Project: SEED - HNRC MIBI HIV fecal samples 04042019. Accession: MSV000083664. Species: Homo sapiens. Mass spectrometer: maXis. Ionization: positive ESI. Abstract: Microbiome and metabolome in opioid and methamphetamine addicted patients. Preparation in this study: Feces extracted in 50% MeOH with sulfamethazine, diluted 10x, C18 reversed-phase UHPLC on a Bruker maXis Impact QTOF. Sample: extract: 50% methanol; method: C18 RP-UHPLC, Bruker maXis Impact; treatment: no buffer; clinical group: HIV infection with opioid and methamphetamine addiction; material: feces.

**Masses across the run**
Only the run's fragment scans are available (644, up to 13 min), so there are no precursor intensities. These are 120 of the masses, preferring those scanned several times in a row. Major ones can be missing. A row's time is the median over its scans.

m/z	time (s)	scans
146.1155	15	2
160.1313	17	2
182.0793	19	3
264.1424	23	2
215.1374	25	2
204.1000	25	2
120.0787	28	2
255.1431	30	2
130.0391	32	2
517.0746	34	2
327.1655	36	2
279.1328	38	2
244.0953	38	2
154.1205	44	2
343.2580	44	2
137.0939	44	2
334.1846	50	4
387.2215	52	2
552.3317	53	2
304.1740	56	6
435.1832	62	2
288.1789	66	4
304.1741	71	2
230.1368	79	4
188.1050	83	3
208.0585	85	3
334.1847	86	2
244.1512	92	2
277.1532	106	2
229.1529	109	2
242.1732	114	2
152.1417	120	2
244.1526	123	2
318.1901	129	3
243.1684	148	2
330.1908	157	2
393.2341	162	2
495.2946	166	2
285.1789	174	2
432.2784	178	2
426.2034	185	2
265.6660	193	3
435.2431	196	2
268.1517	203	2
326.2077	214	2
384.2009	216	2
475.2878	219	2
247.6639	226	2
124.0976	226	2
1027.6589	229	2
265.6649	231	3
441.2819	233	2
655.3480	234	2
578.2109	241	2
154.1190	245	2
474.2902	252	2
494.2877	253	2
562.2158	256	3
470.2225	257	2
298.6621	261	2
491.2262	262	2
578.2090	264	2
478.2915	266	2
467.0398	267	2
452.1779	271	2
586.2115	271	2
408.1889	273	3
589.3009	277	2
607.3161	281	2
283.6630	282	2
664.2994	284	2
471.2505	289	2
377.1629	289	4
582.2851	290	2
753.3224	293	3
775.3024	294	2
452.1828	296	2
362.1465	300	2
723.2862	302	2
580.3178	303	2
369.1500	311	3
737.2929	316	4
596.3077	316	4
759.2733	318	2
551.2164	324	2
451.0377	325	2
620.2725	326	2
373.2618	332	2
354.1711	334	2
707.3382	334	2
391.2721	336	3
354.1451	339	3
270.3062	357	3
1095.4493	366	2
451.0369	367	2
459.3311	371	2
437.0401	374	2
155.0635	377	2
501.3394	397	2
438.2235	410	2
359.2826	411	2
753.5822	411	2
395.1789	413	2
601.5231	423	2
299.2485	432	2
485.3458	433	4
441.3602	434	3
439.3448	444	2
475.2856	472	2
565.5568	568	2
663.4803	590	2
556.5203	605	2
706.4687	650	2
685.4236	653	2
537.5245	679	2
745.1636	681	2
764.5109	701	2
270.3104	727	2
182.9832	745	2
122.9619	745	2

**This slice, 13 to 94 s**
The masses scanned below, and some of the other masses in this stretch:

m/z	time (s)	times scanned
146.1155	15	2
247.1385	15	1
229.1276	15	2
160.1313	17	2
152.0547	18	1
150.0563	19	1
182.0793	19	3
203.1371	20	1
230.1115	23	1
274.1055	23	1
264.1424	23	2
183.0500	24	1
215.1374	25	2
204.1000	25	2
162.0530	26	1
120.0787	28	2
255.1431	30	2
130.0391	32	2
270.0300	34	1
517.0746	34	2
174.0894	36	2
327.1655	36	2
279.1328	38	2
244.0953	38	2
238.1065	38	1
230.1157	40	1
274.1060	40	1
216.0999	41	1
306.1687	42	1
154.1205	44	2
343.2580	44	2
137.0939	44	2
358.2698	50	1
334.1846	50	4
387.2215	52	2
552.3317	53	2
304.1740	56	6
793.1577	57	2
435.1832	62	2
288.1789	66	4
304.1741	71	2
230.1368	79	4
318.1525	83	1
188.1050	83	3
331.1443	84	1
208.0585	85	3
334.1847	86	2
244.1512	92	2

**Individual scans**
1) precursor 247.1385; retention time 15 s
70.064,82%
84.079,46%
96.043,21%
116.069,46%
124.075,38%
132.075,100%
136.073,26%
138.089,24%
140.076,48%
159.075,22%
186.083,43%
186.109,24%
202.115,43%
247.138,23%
Mass differences fit CH3NO to 202.115. Low-mass fragments fit 84.079 C5H10N+, 70.064 C4H8N+. Often a marker: 84.079 (lysine or pipecolate immonium), 70.064 (proline immonium); isomers are possible.

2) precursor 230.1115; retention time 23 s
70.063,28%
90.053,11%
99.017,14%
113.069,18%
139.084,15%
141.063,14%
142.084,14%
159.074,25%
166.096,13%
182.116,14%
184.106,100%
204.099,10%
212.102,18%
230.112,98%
Tentative composition C9H16N3O4+. This spectrum alone may not be enough to confirm it.

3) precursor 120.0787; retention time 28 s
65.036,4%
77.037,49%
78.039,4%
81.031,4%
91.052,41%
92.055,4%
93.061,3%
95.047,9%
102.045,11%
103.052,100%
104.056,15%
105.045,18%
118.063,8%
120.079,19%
Tentative formulas, best first: C6H11NNa+, score 0.16. Mass differences fit NH3 to 103.052.

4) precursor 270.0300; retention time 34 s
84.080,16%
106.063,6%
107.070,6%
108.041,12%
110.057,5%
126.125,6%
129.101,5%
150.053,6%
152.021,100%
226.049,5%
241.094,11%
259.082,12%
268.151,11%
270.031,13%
Tentatively Emtricitabine, Nc1nc(=O)n(C2CSC(CO)O2)cc1F (C8H10FN3O3S, [M+Na]+). A better scan would help confirm this. (p = 0.52).
Ranked candidates for C8H10FN3O3S [M+Na]+:
- Emtricitabine, Nc1nc(=O)n(C2CSC(CO)O2)cc1F 0.52
- Nc1nc(=O)n(C2(CO)OCCS2)cc1F 0.04
- not listed 0.44
Peak formulas, by exact mass:
- 270.031 precursor
- 150.053 C6H9NNaO2+
- 110.057 C4H9NNaO+
- 106.063 C5H9NNa+
- 84.080 C5H10N+

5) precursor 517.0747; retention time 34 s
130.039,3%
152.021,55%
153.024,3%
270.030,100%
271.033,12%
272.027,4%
Appears at about the same time as scan 4, and the two masses fit one molecule, C8H10FN3O3S, as [M+Na]+ there and [2M+Na]+ here. The ion is then C16H20F2N6NaO6S2+.

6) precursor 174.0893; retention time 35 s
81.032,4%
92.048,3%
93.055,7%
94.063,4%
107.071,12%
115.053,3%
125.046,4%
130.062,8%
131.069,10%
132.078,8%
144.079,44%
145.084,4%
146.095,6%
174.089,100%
Mass differences fit CO to 146.095, CH2O to 144.079, C2H2O to 132.078.

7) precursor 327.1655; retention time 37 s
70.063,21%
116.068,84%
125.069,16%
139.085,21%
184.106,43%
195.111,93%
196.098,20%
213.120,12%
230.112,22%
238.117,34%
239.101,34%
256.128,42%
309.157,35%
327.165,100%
C14H23N4O5+; most likely C14H22N4O5 as [M+H]+. No structure assigned. (p = 0.90).
Ranked candidates for C14H22N4O5 [M+H]+:
- Pro-Asn-Pro, NC(=O)CC(NC(=O)C1CCCN1)C(=O)N1CCCC1C(=O)O 0.05
- Asn-Pro-Pro, NC(=O)CC(N)C(=O)N1CCCC1C(=O)N1CCCC1C(=O)O 0.05
- not listed 0.90
Peak formulas, by exact mass:
- 327.165 precursor
- 309.157 C14H21N4O4+
- 256.128 C11H18N3O4+
- 239.101 C11H15N2O4+
- 238.117 C11H16N3O3+
- 230.112 C9H16N3O4+
- 213.120 C5H17N4O5+
- 196.098 C10H14NO3+
- 195.111 C10H15N2O2+
- 184.106 C8H14N3O2+

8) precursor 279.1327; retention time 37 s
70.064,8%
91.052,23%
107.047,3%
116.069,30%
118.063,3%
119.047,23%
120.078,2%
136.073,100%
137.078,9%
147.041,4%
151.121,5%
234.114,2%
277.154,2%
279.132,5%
Likely tyrosyl-proline, NC(Cc1ccc(O)cc1)C(=O)N1CCCC1C(=O)O or a close isomer (C14H18N2O4, [M+H]+). (p = 0.86). Likely class: Carboxylic acids and derivatives. A better scan would help confirm this.
Peak formulas, by exact mass:
- 279.132 precursor
- 70.064 C4H8N+

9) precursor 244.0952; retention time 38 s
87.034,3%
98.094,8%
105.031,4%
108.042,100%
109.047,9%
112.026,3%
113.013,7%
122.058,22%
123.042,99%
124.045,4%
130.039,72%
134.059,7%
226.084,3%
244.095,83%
Ion formula C14H14NO3+; adduct and structure open. A better scan would help confirm this. Some main peaks are unassigned, so the spectrum may be mixed.

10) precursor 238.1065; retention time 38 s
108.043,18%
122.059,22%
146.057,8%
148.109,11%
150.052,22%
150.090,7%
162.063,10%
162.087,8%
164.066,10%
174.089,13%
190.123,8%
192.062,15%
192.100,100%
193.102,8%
C12H16NO4+; most likely C12H15NO4 as [M+H]+. No structure assigned. A better scan would help confirm this. (p = 0.85).
Peak formulas, by exact mass:
- 192.100 C11H14NO2+
- 150.090 C9H12NO+
- 122.059 C7H8NO+
- 108.043 C6H6NO+

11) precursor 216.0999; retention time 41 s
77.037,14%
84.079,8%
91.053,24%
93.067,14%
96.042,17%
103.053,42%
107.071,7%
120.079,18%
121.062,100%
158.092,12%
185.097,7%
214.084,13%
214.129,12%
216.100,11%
Tentative composition C11H15NNaO2+. This ion alone may not settle the call. (p = 0.51).
Peak formulas, by exact mass:
- 216.100 precursor
- 121.062 C6H10NaO+
- 96.042 C3H7NNaO+

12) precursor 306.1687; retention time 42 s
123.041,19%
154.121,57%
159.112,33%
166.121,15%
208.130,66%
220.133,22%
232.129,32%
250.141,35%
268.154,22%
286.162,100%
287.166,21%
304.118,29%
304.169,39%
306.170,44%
Tentative composition C17H24NO4+. A better scan would help confirm this. Some main peaks are unassigned, so the spectrum may be mixed.

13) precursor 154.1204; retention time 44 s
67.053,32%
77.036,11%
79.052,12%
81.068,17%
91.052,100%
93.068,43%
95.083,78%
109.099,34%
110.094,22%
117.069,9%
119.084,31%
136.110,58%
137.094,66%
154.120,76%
Tentative formulas, best first: C7H17NNaO+, score 0.24. Mass differences fit NH3 to 137.094, H2O to 136.110, H2O + NH3 to 119.084, CH3NO to 109.099.

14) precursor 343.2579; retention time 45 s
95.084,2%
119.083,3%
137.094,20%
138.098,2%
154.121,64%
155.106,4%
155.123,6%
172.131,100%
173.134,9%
Tentative composition C18H35N2O4+. This ion alone may not settle the call. Some main peaks are unassigned, so the spectrum may be mixed.

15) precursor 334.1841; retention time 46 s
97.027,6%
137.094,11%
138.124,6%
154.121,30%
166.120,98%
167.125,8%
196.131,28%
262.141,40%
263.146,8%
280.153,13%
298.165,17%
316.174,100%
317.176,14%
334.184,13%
C15H28NO7+; most likely C15H27NO7 as [M+H]+. No structure assigned.

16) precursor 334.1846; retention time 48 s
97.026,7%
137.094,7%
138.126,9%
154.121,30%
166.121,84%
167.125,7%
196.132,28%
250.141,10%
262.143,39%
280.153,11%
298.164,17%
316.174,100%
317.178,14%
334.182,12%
C15H28NO7+; most likely C15H27NO7 as [M+H]+. No structure assigned. (p = 0.91).
Peak formulas, by exact mass:
- 334.182 precursor
- 316.174 C15H26NO6+
- 298.164 C15H24NO5+
- 280.153 C15H22NO4+
- 262.143 C15H20NO3+
- 196.132 C11H18NO2+

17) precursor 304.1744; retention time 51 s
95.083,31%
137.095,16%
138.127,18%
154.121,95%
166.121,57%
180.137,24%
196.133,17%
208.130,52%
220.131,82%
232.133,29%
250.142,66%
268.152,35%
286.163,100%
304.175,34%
C14H26NO6+; most likely C14H25NO6 as [M+H]+. No structure assigned. (p = 0.94).
Ranked candidates for C14H25NO6 [M+H]+:
- O=C(O)CC1(CNCC2(O)OCC(O)C2O)CCCCC1 (in silico) 0.14
- CC(C)CC1CC(=O)N(CC2(O)OCC(O)C(O)C2O)C1 0.03
- not listed 0.83
Peak formulas, by exact mass:
- 304.175 precursor
- 286.163 C14H24NO5+
- 268.152 C14H22NO4+
- 250.142 C14H20NO3+
- 232.133 C14H18NO2+
- 220.131 C13H18NO2+
- 196.133 C11H18NO2+
- 180.137 C11H18NO+
- 166.121 C10H16NO+
- 138.127 C9H16N+
- 137.095 C9H13O+

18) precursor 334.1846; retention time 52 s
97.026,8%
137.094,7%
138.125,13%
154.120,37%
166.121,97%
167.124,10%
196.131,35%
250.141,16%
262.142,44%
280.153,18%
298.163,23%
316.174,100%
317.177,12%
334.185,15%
C15H28NO7+; most likely C15H27NO7 as [M+H]+. No structure assigned. (p = 0.91).
Peak formulas, by exact mass:
- 334.185 precursor
- 316.174 C15H26NO6+
- 298.163 C15H24NO5+
- 280.153 C15H22NO4+
- 262.142 C15H20NO3+
- 196.131 C11H18NO2+

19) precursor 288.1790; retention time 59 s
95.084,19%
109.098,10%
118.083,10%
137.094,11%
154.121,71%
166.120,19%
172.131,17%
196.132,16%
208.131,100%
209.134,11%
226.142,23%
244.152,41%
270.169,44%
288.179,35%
C14H26NO5+; most likely C14H25NO5 as [M+H]+. No structure assigned. (p = 0.97).
Peak formulas, by exact mass:
- 288.179 precursor
- 270.169 C14H24NO4+
- 244.152 C12H22NO4+
- 226.142 C12H20NO3+
- 208.131 C12H18NO2+
- 196.132 C11H18NO2+
- 154.121 C9H16NO+
- 95.084 C7H11+

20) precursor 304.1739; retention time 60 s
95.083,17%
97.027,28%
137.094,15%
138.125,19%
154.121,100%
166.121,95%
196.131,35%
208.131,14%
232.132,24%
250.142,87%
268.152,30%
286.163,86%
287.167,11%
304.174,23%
Tentative formulas, best first: C12H27NNaO6+, score 0.18. Mass differences fit H2O to 286.163, 2 H2O to 268.152, 3 H2O to 250.142.

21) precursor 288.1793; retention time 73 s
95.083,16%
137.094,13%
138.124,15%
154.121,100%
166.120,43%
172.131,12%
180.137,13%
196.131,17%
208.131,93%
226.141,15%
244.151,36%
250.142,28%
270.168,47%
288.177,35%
Tentative composition C14H26NO5+. A better scan would help confirm this.

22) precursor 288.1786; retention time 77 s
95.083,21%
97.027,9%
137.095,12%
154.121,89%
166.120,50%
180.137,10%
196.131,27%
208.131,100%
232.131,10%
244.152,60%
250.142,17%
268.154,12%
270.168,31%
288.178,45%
C14H26NO5+; most likely C14H25NO5 as [M+H]+. No structure assigned. (p = 0.95).
Peak formulas, by exact mass:
- 288.178 precursor
- 270.168 C14H24NO4+
- 244.152 C12H22NO4+
- 208.131 C12H18NO2+
- 196.131 C11H18NO2+
- 180.137 C11H18NO+
- 154.121 C9H16NO+
- 137.095 C9H13O+
- 97.027 C5H5O2+

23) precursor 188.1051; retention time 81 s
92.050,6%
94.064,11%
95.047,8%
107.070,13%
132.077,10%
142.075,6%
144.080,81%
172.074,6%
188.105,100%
Ion formula C12H14NO+; adduct and structure open. (p = 0.95). Likely class: Pyridines and derivatives.
Peak formulas, by exact mass:
- 188.105 precursor
- 172.074 C11H10NO+
- 144.080 C10H10N+
- 94.064 C6H8N+
- 92.050 C6H6N+

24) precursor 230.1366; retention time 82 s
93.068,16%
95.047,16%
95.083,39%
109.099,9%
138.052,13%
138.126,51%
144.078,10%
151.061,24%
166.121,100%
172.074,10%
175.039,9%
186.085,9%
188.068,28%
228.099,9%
Ion formula C11H20NO4+; adduct and structure open. A better scan would help confirm this.

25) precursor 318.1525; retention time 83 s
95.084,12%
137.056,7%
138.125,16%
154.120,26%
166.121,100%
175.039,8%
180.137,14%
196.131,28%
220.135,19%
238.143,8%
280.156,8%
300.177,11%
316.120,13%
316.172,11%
Tentative formulas, best first: C12H25NNaO7+, score 0.09.

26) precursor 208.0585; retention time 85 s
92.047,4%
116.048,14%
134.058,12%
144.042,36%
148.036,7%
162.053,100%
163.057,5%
Ion formula C10H10NO4+; adduct and structure open.

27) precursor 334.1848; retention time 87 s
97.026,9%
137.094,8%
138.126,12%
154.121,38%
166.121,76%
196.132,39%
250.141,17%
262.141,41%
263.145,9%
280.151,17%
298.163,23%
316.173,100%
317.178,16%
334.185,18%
C15H28NO7+; most likely C15H27NO7 as [M+H]+. No structure assigned. (p = 0.91).
Peak formulas, by exact mass:
- 334.185 precursor
- 316.173 C15H26NO6+
- 298.163 C15H24NO5+
- 196.132 C11H18NO2+
- 154.121 C9H16NO+

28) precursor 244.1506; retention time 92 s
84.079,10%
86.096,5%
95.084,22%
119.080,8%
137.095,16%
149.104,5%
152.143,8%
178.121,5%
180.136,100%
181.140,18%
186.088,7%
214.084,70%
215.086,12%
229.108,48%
Low-mass fragments fit 86.096 C5H12N+.

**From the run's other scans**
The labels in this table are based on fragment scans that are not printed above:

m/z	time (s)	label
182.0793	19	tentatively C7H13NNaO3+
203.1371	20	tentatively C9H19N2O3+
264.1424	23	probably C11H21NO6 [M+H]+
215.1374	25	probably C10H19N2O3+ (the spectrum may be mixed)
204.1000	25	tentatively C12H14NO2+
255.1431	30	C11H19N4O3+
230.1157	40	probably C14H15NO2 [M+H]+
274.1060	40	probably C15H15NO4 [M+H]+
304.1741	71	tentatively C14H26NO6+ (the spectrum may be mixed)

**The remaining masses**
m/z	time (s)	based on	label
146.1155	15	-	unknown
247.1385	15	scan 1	unknown
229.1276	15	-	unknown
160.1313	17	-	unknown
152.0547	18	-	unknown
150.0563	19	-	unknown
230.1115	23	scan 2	tentatively C9H16N3O4+
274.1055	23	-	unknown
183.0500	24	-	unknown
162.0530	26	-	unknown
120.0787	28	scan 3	unknown
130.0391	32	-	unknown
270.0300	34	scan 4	tentatively Emtricitabine, C8H10FN3O3S [M+Na]+
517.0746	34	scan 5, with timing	probably [2M+Na]+ of the molecule that gives 270.0300 (tentatively Emtricitabine)
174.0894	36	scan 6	unknown
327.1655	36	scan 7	probably C14H22N4O5 [M+H]+
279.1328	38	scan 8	likely tyrosyl-proline or an isomer, C14H18N2O4 [M+H]+
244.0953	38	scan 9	probably C14H14NO3+ (the spectrum may be mixed)
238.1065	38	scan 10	probably C12H15NO4 [M+H]+
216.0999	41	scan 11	tentatively C11H15NNaO2+
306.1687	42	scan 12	tentatively C17H24NO4+ (the spectrum may be mixed)
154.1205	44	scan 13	unknown
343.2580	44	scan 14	tentatively C18H35N2O4+ (the spectrum may be mixed)
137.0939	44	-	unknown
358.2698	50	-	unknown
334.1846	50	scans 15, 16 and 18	probably C15H27NO7 [M+H]+
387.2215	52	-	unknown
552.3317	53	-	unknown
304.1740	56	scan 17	probably C14H25NO6 [M+H]+
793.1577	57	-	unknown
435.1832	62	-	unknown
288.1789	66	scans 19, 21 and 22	probably C14H25NO5 [M+H]+
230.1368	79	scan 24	probably C11H20NO4+
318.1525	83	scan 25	unknown
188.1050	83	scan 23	C12H14NO+
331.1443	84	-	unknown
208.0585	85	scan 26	probably C10H10NO4+
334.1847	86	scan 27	probably C15H27NO7 [M+H]+
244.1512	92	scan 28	unknown

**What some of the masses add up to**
- At 34 s, 2 masses probably come from one molecule, tentatively Emtricitabine (C8H10FN3O3S): 270.0300 [M+Na]+ and 517.0746 [2M+Na]+.